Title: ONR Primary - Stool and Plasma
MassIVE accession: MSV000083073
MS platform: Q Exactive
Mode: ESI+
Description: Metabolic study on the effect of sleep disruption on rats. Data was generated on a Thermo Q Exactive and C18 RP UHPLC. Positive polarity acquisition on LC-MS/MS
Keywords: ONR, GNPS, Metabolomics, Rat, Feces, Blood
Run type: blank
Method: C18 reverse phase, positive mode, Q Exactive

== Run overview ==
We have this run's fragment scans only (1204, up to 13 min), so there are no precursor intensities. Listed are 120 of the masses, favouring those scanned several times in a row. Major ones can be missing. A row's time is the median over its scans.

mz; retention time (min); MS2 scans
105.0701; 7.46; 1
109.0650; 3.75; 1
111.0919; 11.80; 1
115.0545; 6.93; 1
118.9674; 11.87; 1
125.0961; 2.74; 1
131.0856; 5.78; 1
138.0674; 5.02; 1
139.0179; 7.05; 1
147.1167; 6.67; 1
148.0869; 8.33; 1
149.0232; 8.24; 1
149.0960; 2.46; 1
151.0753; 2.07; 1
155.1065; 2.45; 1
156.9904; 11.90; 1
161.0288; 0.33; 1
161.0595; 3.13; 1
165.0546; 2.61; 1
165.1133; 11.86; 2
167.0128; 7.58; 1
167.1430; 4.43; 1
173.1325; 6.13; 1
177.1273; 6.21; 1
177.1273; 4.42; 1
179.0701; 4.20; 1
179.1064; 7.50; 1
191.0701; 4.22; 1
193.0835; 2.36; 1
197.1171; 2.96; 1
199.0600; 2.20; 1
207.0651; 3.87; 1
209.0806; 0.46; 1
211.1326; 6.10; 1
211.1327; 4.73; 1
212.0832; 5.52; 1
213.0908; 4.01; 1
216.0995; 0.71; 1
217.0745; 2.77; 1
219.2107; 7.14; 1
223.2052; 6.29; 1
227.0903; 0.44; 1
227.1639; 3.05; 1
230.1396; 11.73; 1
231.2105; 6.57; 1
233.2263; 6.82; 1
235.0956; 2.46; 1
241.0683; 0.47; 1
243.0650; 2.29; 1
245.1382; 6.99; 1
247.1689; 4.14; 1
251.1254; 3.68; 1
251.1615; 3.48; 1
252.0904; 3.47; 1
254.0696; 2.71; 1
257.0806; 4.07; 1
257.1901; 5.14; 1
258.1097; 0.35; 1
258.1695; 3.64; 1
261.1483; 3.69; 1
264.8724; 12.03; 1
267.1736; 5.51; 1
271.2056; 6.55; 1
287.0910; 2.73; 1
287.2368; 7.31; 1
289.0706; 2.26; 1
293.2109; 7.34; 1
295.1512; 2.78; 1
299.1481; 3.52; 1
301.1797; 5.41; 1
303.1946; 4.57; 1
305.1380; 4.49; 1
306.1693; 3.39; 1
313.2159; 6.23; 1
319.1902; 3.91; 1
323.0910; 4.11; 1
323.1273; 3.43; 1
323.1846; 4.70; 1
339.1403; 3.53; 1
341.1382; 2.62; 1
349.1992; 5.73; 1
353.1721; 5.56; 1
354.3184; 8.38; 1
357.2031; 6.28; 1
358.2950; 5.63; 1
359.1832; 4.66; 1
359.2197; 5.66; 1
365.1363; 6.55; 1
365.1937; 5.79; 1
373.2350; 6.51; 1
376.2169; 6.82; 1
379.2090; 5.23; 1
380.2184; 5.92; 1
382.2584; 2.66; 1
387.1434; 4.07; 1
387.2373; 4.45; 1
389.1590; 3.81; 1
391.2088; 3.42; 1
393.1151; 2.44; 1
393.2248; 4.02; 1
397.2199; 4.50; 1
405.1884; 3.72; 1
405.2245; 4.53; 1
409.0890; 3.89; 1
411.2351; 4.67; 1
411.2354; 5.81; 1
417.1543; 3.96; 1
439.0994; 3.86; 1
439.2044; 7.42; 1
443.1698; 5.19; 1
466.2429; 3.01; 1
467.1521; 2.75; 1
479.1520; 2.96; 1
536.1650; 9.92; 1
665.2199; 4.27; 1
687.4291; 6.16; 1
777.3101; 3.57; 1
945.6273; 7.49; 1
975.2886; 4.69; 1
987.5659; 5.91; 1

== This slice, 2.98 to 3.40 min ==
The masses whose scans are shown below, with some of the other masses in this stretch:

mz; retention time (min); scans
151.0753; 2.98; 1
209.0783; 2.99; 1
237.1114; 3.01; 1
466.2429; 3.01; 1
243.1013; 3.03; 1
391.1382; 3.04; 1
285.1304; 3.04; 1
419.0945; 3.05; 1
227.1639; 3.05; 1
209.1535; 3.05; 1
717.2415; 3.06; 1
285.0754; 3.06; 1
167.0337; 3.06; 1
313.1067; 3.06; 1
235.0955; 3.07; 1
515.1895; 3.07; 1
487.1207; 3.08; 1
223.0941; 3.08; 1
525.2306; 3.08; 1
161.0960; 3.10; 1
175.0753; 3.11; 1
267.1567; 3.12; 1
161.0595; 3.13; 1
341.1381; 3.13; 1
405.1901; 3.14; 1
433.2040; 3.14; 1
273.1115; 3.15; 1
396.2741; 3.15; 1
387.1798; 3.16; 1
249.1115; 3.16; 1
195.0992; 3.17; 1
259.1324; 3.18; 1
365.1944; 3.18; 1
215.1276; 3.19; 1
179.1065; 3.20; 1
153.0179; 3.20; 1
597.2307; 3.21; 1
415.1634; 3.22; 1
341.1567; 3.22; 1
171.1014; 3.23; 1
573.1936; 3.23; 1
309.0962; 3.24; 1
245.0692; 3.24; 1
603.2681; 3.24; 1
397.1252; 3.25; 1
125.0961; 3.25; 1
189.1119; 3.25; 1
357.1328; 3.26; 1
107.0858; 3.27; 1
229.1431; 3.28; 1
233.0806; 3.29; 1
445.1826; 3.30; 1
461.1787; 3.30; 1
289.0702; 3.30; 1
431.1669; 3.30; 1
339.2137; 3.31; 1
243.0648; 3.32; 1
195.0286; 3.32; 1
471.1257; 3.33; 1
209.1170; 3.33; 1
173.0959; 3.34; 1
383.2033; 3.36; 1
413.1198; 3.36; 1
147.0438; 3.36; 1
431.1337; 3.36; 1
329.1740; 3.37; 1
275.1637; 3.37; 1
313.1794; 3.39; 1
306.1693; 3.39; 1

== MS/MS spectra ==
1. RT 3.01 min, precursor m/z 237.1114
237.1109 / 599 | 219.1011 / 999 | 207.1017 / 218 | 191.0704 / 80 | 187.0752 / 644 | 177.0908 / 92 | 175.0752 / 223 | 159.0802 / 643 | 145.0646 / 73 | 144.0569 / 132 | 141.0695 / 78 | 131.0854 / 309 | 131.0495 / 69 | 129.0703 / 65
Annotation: Neutral losses: H2O to 219.1011, CH2O to 207.1017. Fragments with one fitting formula: 131.0854 C10H11+, 129.0703 C10H9+. No confident formula. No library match.

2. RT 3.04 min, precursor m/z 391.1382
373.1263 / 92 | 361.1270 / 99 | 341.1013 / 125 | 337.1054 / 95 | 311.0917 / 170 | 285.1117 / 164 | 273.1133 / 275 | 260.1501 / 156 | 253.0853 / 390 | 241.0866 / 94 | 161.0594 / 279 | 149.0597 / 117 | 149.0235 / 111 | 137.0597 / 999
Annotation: Likely formula C20H22O8 ([M+H]+, ion C20H23O8+).
Ranked candidates for C20H22O8 [M+H]+: COc1cc(C2Oc3c(OC)cc(C(=O)C(O)CO)cc3C2CO)ccc1O (0.14) | none of these (0.86)
Peak formulas, by exact mass: 311.0917: C18H15O5+ | 273.1133: C16H17O4+ | 241.0866: C15H13O3+ | 161.0594: C10H9O2+ | 149.0597: C9H9O2+ | 149.0235: C8H5O3+ | 137.0597: C8H9O2+

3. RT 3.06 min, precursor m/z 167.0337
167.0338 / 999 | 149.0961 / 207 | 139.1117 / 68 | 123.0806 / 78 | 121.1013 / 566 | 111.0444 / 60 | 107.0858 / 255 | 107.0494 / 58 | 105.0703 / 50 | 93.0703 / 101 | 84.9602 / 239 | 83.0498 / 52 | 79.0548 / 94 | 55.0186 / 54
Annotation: Ion formula probably C8H7O4+. This ion alone may not settle the call.

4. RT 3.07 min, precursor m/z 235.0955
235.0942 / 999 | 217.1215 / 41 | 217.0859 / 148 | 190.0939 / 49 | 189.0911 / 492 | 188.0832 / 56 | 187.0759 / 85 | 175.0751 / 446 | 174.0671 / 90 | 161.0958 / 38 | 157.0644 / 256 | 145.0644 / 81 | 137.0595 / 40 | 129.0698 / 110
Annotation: Neutral losses: H2O to 217.0859, CH2O2 to 189.0911, C2H4O2 to 175.0751. Fragments with one fitting formula: 129.0698 C10H9+. No confident formula. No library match.

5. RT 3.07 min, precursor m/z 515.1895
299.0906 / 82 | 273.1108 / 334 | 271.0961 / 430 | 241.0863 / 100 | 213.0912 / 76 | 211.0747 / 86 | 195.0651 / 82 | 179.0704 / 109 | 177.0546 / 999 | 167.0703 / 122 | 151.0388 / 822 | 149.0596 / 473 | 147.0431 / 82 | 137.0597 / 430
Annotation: Likely formula C27H30O10 ([M+H]+, ion C27H31O10+).
Ranked candidates for C27H30O10 [M+H]+: COc1cc(C(CO)C(=O)c2ccc(OC(CO)C(O)c3ccc(O)c(OC)c3)c(OC)c2)ccc1O (0.34) | none of these (0.66)
Peak formulas, by exact mass: 241.0863: C15H13O3+ | 213.0912: C14H13O2+ | 195.0651: C10H11O4+ | 179.0704: C10H11O3+ | 177.0546: C10H9O3+ | 167.0703: C9H11O3+ | 151.0388: C8H7O3+ | 149.0596: C9H9O2+ | 137.0597: C8H9O2+

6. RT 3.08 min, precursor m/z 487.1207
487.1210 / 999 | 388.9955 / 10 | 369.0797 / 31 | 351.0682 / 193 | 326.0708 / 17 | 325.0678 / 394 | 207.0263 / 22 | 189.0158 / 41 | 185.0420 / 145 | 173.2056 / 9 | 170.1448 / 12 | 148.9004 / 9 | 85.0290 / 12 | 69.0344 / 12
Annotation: Ion formula C22H24NaO11+; adduct and structure open.

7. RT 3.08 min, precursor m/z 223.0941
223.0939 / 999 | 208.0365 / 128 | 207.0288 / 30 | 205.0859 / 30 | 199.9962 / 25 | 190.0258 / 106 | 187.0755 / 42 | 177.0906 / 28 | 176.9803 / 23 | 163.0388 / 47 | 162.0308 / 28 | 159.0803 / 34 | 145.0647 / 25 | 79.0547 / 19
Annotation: Ion formula probably C10H16NaO4+. This ion alone may not settle the call.

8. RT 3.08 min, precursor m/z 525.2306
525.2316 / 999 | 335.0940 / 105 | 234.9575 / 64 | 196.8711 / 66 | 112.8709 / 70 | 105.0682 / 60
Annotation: Ion formula probably C24H38NaO11+.

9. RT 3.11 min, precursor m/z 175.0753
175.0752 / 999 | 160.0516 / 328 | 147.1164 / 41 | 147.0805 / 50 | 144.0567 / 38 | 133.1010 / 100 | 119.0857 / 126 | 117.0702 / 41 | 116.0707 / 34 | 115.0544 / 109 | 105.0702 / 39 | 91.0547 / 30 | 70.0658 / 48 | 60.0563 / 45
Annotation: Neutral losses: CO to 147.0805, C2H4O2 to 115.0544. Fragments with one fitting formula: 119.0857 C9H11+, 117.0702 C9H9+, 115.0544 C9H7+, 105.0702 C8H9+, 91.0547 C7H7+, 70.0658 C4H8N+. No confident formula. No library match.

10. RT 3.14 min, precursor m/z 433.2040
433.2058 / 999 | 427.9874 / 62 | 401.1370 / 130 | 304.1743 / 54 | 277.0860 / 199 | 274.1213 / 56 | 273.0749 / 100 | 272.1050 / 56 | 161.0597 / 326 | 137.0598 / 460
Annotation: Likely formula C18H34O10 ([M+Na]+, ion C18H34NaO10+). This ion alone may not settle the call.
Peak formulas, by exact mass: 433.2058: precursor | 161.0597: C10H9O2+ | 137.0598: C8H9O2+

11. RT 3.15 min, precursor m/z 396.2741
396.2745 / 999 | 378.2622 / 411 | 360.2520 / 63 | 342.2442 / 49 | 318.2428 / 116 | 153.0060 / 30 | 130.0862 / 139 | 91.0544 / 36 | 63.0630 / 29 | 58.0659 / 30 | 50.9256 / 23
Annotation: Likely formula C22H37NO5 ([M+H]+, ion C22H38NO5+).

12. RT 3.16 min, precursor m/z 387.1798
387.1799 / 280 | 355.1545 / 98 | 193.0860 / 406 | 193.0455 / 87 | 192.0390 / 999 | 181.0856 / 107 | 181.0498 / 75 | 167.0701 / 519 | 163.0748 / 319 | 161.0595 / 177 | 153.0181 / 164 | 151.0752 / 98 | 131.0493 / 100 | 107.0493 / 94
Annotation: Ion formula probably C22H27O6+.
Peak formulas, by exact mass: 387.1799: precursor | 355.1545: C21H23O5+ (loss of CH4O) | 193.0860: C11H13O3+ | 181.0856: C10H13O3+ | 181.0498: C9H9O4+ | 167.0701: C9H11O3+ | 163.0748: C10H11O2+ | 161.0595: C10H9O2+ | 153.0181: C7H5O4+ | 151.0752: C9H11O2+ | 131.0493: C9H7O+ | 107.0493: C7H7O+

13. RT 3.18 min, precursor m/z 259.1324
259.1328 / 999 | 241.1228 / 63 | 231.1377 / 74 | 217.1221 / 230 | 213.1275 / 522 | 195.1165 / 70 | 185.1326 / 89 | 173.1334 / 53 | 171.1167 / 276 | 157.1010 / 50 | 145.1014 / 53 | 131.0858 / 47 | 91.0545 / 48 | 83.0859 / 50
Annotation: Ion formula C16H19O3+; adduct and structure open.
Peak formulas, by exact mass: 259.1328: precursor | 241.1228: C16H17O2+ (loss of H2O) | 231.1377: C15H19O2+ (loss of CO) | 217.1221: C14H17O2+ (loss of C2H2O) | 213.1275: C15H17O+ (loss of CH2O2) | 195.1165: C15H15+ (loss of CH2O2 + H2O) | 185.1326: C14H17+ (loss of C2H2O3) | 173.1334: C13H17+ (loss of C3H2O3) | 171.1167: C13H15+ (loss of C3H4O3) | 157.1010: C12H13+ | 145.1014: C11H13+ | 131.0858: C10H11+ | 91.0545: C7H7+ | 83.0859: C6H11+

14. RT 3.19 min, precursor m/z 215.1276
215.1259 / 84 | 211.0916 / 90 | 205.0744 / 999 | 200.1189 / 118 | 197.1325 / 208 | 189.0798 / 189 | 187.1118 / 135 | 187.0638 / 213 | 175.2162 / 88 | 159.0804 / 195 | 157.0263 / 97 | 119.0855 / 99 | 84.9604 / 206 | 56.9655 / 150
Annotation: Ion formula probably C11H19O4+. This spectrum alone may not be enough to confirm it. Some main peaks are unassigned, so the spectrum may be mixed.

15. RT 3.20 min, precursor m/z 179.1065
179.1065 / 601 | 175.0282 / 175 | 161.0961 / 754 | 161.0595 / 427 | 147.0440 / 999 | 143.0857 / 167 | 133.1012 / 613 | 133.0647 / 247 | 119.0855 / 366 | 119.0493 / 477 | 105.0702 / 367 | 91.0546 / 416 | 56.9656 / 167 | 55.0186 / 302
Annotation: Likely formula C11H14O2 ([M+H]+, ion C11H15O2+).
Peak formulas, by exact mass: 179.1065: precursor | 161.0961: C11H13O+ (loss of H2O) | 143.0857: C11H11+ (loss of 2 H2O) | 133.1012: C10H13+ (loss of CH2O2) | 133.0647: C9H9O+ (loss of C2H6O) | 119.0855: C9H11+ (loss of C2H4O2) | 119.0493: C8H7O+ (loss of C3H8O) | 105.0702: C8H9+ (loss of C3H6O2) | 91.0546: C7H7+ (loss of C4H8O2) | 55.0186: C3H3O+

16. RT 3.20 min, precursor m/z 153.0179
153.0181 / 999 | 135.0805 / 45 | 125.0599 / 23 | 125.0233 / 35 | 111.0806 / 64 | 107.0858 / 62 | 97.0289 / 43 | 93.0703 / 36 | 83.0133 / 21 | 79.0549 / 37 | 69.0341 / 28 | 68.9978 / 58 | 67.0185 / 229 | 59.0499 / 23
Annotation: [M+H-H2O]+ of C7H6O5; best candidate, uncertain: Phloroglucinol carboxylic acid, O=C(O)c1c(O)cc(O)cc1O. This scan alone may not settle the call.
Ranked candidates for C7H6O5 [M+H-H2O]+: Phloroglucinol carboxylic acid, O=C(O)c1c(O)cc(O)cc1O (0.53) | 4-hydroxy-2-methyl-6-oxopyran-3-carboxylic acid, Cc1oc(=O)cc(O)c1C(=O)O (0.07) | none of these (0.40)
Peak formulas, by exact mass: 153.0181: precursor | 125.0233: C6H5O3+ (loss of CO) | 97.0289: C5H5O2+ (loss of C2O2) | 83.0133: C4H3O2+ (loss of C3H2O2) | 69.0341: C4H5O+ (loss of C3O3) | 68.9978: C3HO2+ (loss of C4H4O2) | 67.0185: C4H3O+ (loss of C3H2O3)

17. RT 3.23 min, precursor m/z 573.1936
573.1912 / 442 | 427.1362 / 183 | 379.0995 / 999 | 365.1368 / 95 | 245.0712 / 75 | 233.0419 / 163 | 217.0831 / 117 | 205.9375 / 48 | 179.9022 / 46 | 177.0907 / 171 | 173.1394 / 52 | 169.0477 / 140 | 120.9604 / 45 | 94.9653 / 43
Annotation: Ion formula probably C27H34NaO12+.

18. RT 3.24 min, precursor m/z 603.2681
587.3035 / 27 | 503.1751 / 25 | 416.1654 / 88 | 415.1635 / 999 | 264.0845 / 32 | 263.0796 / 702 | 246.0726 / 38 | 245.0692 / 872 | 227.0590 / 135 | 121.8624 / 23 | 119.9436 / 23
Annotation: Ranked ion formulas (unconfirmed): C32H40N2NaO8+, score 0.14. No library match.

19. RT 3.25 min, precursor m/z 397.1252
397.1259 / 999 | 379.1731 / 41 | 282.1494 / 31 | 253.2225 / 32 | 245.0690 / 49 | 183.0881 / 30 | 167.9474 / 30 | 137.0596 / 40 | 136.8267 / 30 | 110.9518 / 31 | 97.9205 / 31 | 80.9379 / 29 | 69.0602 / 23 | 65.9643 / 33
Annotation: Ion formula probably C20H22NaO7+. This scan alone may not settle the call.

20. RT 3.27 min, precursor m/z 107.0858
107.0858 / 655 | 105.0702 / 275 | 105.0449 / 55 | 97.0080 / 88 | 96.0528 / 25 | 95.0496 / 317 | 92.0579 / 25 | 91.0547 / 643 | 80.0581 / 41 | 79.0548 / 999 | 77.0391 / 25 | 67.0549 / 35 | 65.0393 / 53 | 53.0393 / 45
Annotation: Ion formula C8H11+; adduct and structure open.
Ranked candidates for C8H12O [M+H-H2O]+: 2,5-dimethylcyclohexa-2,4-dien-1-ol, CC1=CC=C(C)C(O)C1 (0.07) | 1,5-dimethylcyclohexa-2,4-dien-1-ol, CC1=CC=CC(C)(O)C1 (0.06) | 1,4-dimethylcyclohexa-2,4-dien-1-ol, CC1=CCC(C)(O)C=C1 (0.05) | none of these (0.82)
Peak formulas, by exact mass: 107.0858: precursor | 91.0547: C7H7+ (loss of CH4) | 79.0548: C6H7+ (loss of C2H4) | 65.0393: C5H5+ (loss of C3H6) | 53.0393: C4H5+ (loss of C4H6)

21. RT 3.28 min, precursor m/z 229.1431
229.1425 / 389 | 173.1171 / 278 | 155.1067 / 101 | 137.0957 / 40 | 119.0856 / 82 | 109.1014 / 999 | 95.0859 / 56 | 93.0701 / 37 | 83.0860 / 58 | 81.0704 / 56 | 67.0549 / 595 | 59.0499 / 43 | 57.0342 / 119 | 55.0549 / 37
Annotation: Likely formula C12H20O4 ([M+H]+, ion C12H21O4+).
Peak formulas, by exact mass: 229.1425: precursor | 173.1171: C9H17O3+ (loss of C3H4O) | 155.1067: C9H15O2+ (loss of C3H6O2) | 137.0957: C9H13O+ (loss of C3H8O3) | 119.0856: C9H11+ | 109.1014: C8H13+ | 95.0859: C7H11+ | 83.0860: C6H11+ | 81.0704: C6H9+ | 67.0549: C5H7+ | 59.0499: C3H7O+ | 57.0342: C3H5O+

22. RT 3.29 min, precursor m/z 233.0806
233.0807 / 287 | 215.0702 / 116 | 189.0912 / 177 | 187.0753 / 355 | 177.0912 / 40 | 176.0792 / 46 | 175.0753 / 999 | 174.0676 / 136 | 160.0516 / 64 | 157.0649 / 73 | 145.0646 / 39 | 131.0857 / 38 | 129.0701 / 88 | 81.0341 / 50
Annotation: Likely formula C13H12O4 ([M+H]+, ion C13H13O4+).
Peak formulas, by exact mass: 233.0807: precursor | 215.0702: C13H11O3+ (loss of H2O) | 189.0912: C12H13O2+ (loss of CO2) | 187.0753: C12H11O2+ (loss of CH2O2) | 175.0753: C11H11O2+ (loss of C2H2O2) | 174.0676: C11H10O2+• | 157.0649: C11H9O+ (loss of C2H4O3) | 129.0701: C10H9+ | 81.0341: C5H5O+

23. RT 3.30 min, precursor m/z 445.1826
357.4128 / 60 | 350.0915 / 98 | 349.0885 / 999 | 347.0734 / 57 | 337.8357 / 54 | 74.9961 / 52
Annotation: Ion formula probably C22H30NaO8+. This ion alone may not settle the call.

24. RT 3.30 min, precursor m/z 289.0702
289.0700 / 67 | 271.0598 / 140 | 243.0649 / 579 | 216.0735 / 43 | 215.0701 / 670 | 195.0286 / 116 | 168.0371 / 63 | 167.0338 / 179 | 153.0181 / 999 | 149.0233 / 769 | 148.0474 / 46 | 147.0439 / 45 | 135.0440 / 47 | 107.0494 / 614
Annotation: Putatively Dihydrokaempferol (C15H12O6, [M+H]+): c1cc(C2Oc3cc(O)cc(O)c3C(=O)C2O)ccc1O Regioisomers cannot be ruled out by MS2. Class: Phenylpropanoids and polyketides / Flavonoids.
Peak formulas, by exact mass: 289.0700: precursor | 271.0598: C15H11O5+ (loss of H2O) | 243.0649: C14H11O4+ (loss of CH2O2) | 215.0701: C13H11O3+ (loss of C2H2O3) | 195.0286: C9H7O5+ (loss of C6H6O) | 167.0338: C8H7O4+ | 153.0181: C7H5O4+ | 149.0233: C8H5O3+ | 147.0439: C9H7O2+ | 135.0440: C8H7O2+ | 107.0494: C7H7O+

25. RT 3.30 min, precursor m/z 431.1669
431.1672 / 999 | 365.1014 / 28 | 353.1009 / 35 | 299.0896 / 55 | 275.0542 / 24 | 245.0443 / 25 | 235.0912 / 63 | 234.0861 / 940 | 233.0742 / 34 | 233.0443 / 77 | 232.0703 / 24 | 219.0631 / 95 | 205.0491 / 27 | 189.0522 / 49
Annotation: [M+Na]+ of C21H28O8; best candidate, uncertain: COc1cc(C(O)C(CO)Oc2c(OC)cc(CCCO)cc2OC)ccc1O.
Ranked candidates for C21H28O8 [M+Na]+: COc1cc(C(O)C(CO)Oc2c(OC)cc(CCCO)cc2OC)ccc1O (0.63) | COc1cc(C(O)CCO)cc(Oc2c(OC)cc(CCCO)cc2OC)c1O (0.03) | none of these (0.34)
Peak formulas, by exact mass: 431.1672: precursor | 299.0896: C15H16NaO5+ | 234.0861: C11H15NaO4+• | 233.0443: C12H9O5+ | 219.0631: C10H12NaO4+ | 189.0522: C9H10NaO3+

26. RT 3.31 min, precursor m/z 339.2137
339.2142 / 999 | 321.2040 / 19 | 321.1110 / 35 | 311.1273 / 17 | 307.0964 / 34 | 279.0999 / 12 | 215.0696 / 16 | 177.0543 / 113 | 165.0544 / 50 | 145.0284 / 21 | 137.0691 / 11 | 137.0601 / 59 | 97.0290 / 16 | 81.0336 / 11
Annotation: Neutral losses: H2O to 321.2040. Fragments with one fitting formula: 137.0601 C8H9O2+, 97.0290 C5H5O2+, 81.0336 C5H5O+. No confident formula. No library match.

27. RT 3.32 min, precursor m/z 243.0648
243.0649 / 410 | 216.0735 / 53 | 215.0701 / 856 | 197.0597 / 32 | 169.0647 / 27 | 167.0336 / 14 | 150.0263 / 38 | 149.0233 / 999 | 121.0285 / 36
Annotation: Ion formula C14H11O4+; adduct and structure open.
Peak formulas, by exact mass: 243.0649: precursor | 215.0701: C13H11O3+ (loss of CO) | 149.0233: C8H5O3+ (loss of C6H6O)

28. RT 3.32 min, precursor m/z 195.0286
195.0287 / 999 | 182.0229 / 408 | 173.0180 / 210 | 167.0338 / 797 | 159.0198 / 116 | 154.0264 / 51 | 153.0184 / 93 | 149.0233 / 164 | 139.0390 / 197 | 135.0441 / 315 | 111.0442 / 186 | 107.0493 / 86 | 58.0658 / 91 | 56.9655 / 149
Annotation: Ion formula C9H7O5+; adduct and structure open.
Peak formulas, by exact mass: 195.0287: precursor | 167.0338: C8H7O4+ (loss of CO) | 153.0184: C7H5O4+ (loss of C2H2O) | 149.0233: C8H5O3+ (loss of CH2O2) | 139.0390: C7H7O3+ (loss of C2O2) | 111.0442: C6H7O2+ (loss of C3O3) | 107.0493: C7H7O+ (loss of C2O4)

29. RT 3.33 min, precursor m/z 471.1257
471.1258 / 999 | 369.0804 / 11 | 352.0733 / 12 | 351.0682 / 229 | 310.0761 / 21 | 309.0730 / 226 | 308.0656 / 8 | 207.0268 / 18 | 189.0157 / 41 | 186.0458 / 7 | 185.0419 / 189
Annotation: Likely formula C22H24O10 ([M+Na]+, ion C22H24NaO10+).

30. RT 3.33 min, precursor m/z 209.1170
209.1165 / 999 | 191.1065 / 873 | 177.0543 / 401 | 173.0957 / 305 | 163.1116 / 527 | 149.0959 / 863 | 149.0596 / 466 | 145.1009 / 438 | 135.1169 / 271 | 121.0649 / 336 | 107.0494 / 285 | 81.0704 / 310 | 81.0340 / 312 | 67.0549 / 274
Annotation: Ion formula C12H17O3+; adduct and structure open.
Peak formulas, by exact mass: 209.1165: precursor | 191.1065: C12H15O2+ (loss of H2O) | 173.0957: C12H13O+ (loss of 2 H2O) | 163.1116: C11H15O+ (loss of CH2O2) | 149.0959: C10H13O+ (loss of C2H4O2) | 149.0596: C9H9O2+ (loss of C3H8O) | 145.1009: C11H13+ (loss of CH2O2 + H2O) | 135.1169: C10H15+ (loss of C2H2O3) | 121.0649: C8H9O+ (loss of C4H8O2) | 107.0494: C7H7O+ | 81.0704: C6H9+ | 81.0340: C5H5O+ | 67.0549: C5H7+

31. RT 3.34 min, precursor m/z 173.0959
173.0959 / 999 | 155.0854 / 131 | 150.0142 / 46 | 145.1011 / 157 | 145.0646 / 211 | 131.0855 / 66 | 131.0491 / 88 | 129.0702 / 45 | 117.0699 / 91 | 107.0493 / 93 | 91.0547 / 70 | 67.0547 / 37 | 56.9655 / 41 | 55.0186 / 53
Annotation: Ion formula C12H13O+; adduct and structure open.
Peak formulas, by exact mass: 173.0959: precursor | 155.0854: C12H11+ (loss of H2O) | 145.1011: C11H13+ (loss of CO) | 145.0646: C10H9O+ (loss of C2H4) | 131.0855: C10H11+ (loss of C2H2O) | 131.0491: C9H7O+ (loss of C3H6) | 129.0702: C10H9+ (loss of C2H4O) | 117.0699: C9H9+ (loss of C3H4O) | 107.0493: C7H7O+ (loss of C5H6) | 91.0547: C7H7+ (loss of C5H6O) | 67.0547: C5H7+ | 55.0186: C3H3O+

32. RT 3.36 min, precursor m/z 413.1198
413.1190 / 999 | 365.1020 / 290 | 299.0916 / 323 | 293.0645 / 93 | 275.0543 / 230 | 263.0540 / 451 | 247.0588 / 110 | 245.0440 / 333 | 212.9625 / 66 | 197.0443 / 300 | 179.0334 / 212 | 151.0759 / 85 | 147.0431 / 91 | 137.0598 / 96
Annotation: Fragments with one fitting formula: 151.0759 C9H11O2+. No confident formula. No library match.

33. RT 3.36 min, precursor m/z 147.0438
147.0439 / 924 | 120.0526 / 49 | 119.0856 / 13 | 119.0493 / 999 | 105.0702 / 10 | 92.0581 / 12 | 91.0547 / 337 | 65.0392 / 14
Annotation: Ion formula C9H7O2+; adduct and structure open.
Peak formulas, by exact mass: 147.0439: precursor | 119.0493: C8H7O+ (loss of CO) | 91.0547: C7H7+ (loss of C2O2)

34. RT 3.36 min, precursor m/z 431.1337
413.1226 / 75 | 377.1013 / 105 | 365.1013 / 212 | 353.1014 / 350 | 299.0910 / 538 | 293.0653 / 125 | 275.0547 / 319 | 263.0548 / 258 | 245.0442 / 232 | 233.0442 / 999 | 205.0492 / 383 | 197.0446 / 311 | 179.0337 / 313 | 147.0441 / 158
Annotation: Ion formula probably C22H23O9+.
Peak formulas, by exact mass: 275.0547: C14H11O6+ | 263.0548: C13H11O6+ | 245.0442: C13H9O5+ | 233.0442: C12H9O5+ | 205.0492: C11H9O4+ | 197.0446: C9H9O5+ | 179.0337: C9H7O4+ | 147.0441: C9H7O2+

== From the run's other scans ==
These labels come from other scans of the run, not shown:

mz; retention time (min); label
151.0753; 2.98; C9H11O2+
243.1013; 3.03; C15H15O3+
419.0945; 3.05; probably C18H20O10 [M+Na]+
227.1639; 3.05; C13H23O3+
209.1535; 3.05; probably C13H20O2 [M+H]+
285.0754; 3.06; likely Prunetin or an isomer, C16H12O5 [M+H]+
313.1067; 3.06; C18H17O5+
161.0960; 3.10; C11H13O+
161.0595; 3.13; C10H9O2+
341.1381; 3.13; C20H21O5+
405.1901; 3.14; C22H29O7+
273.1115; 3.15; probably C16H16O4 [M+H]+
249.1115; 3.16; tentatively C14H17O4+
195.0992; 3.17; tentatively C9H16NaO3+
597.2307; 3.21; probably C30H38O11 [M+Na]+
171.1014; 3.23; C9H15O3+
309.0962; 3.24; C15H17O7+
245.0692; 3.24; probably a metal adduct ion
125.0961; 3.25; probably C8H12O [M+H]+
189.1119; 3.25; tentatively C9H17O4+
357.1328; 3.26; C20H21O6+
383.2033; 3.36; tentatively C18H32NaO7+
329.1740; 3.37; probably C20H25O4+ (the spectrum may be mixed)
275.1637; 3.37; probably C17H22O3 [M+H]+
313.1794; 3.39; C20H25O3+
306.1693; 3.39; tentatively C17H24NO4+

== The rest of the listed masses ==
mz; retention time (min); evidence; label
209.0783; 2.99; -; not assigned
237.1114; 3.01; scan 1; not assigned
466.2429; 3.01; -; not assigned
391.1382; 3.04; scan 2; probably C20H22O8 [M+H]+
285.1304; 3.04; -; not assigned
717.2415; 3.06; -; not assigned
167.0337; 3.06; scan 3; tentatively C8H7O4+
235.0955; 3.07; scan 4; not assigned
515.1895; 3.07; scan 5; probably C27H30O10 [M+H]+
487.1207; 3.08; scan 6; probably C22H24NaO11+
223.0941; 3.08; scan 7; tentatively C10H16NaO4+
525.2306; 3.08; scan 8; tentatively C24H38NaO11+
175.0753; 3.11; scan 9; not assigned
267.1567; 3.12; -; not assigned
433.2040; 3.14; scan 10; probably C18H34O10 [M+Na]+
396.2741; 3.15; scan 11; probably C22H37NO5 [M+H]+
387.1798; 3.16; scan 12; tentatively C22H27O6+
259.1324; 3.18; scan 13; C16H19O3+
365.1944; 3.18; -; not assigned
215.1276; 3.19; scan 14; tentatively C11H19O4+ (the spectrum may be mixed)
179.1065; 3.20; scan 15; probably C11H14O2 [M+H]+
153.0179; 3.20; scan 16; tentatively Phloroglucinol carboxylic acid, C7H6O5 [M+H-H2O]+
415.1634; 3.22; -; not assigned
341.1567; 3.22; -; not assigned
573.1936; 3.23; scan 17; tentatively C27H34NaO12+
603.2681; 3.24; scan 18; not assigned
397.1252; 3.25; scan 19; tentatively C20H22NaO7+
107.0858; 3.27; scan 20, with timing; probably [M+H-H2O]+ of the molecule that gives 125.0961 (C8H12O)
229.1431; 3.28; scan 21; probably C12H20O4 [M+H]+
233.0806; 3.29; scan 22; probably C13H12O4 [M+H]+
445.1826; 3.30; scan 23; tentatively C22H30NaO8+
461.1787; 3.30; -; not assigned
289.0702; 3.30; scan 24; putatively Dihydrokaempferol, C15H12O6 [M+H]+
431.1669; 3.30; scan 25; tentatively COc1cc(C(O)C(CO)Oc2c(OC)cc(CCCO)cc2OC)ccc1O, C21H28O8 [M+Na]+
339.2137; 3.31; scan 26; not assigned
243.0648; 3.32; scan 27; C14H11O4+
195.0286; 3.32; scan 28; C9H7O5+
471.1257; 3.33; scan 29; probably C22H24O10 [M+Na]+
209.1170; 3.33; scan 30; C12H17O3+
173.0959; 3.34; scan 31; C12H13O+
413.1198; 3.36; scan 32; not assigned
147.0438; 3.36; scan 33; C9H7O2+
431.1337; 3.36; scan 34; tentatively C22H23O9+

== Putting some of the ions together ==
- At 3.25 min, 2 masses probably come from one molecule, C8H12O: 125.0961 [M+H]+ and 107.0858 [M+H-H2O]+.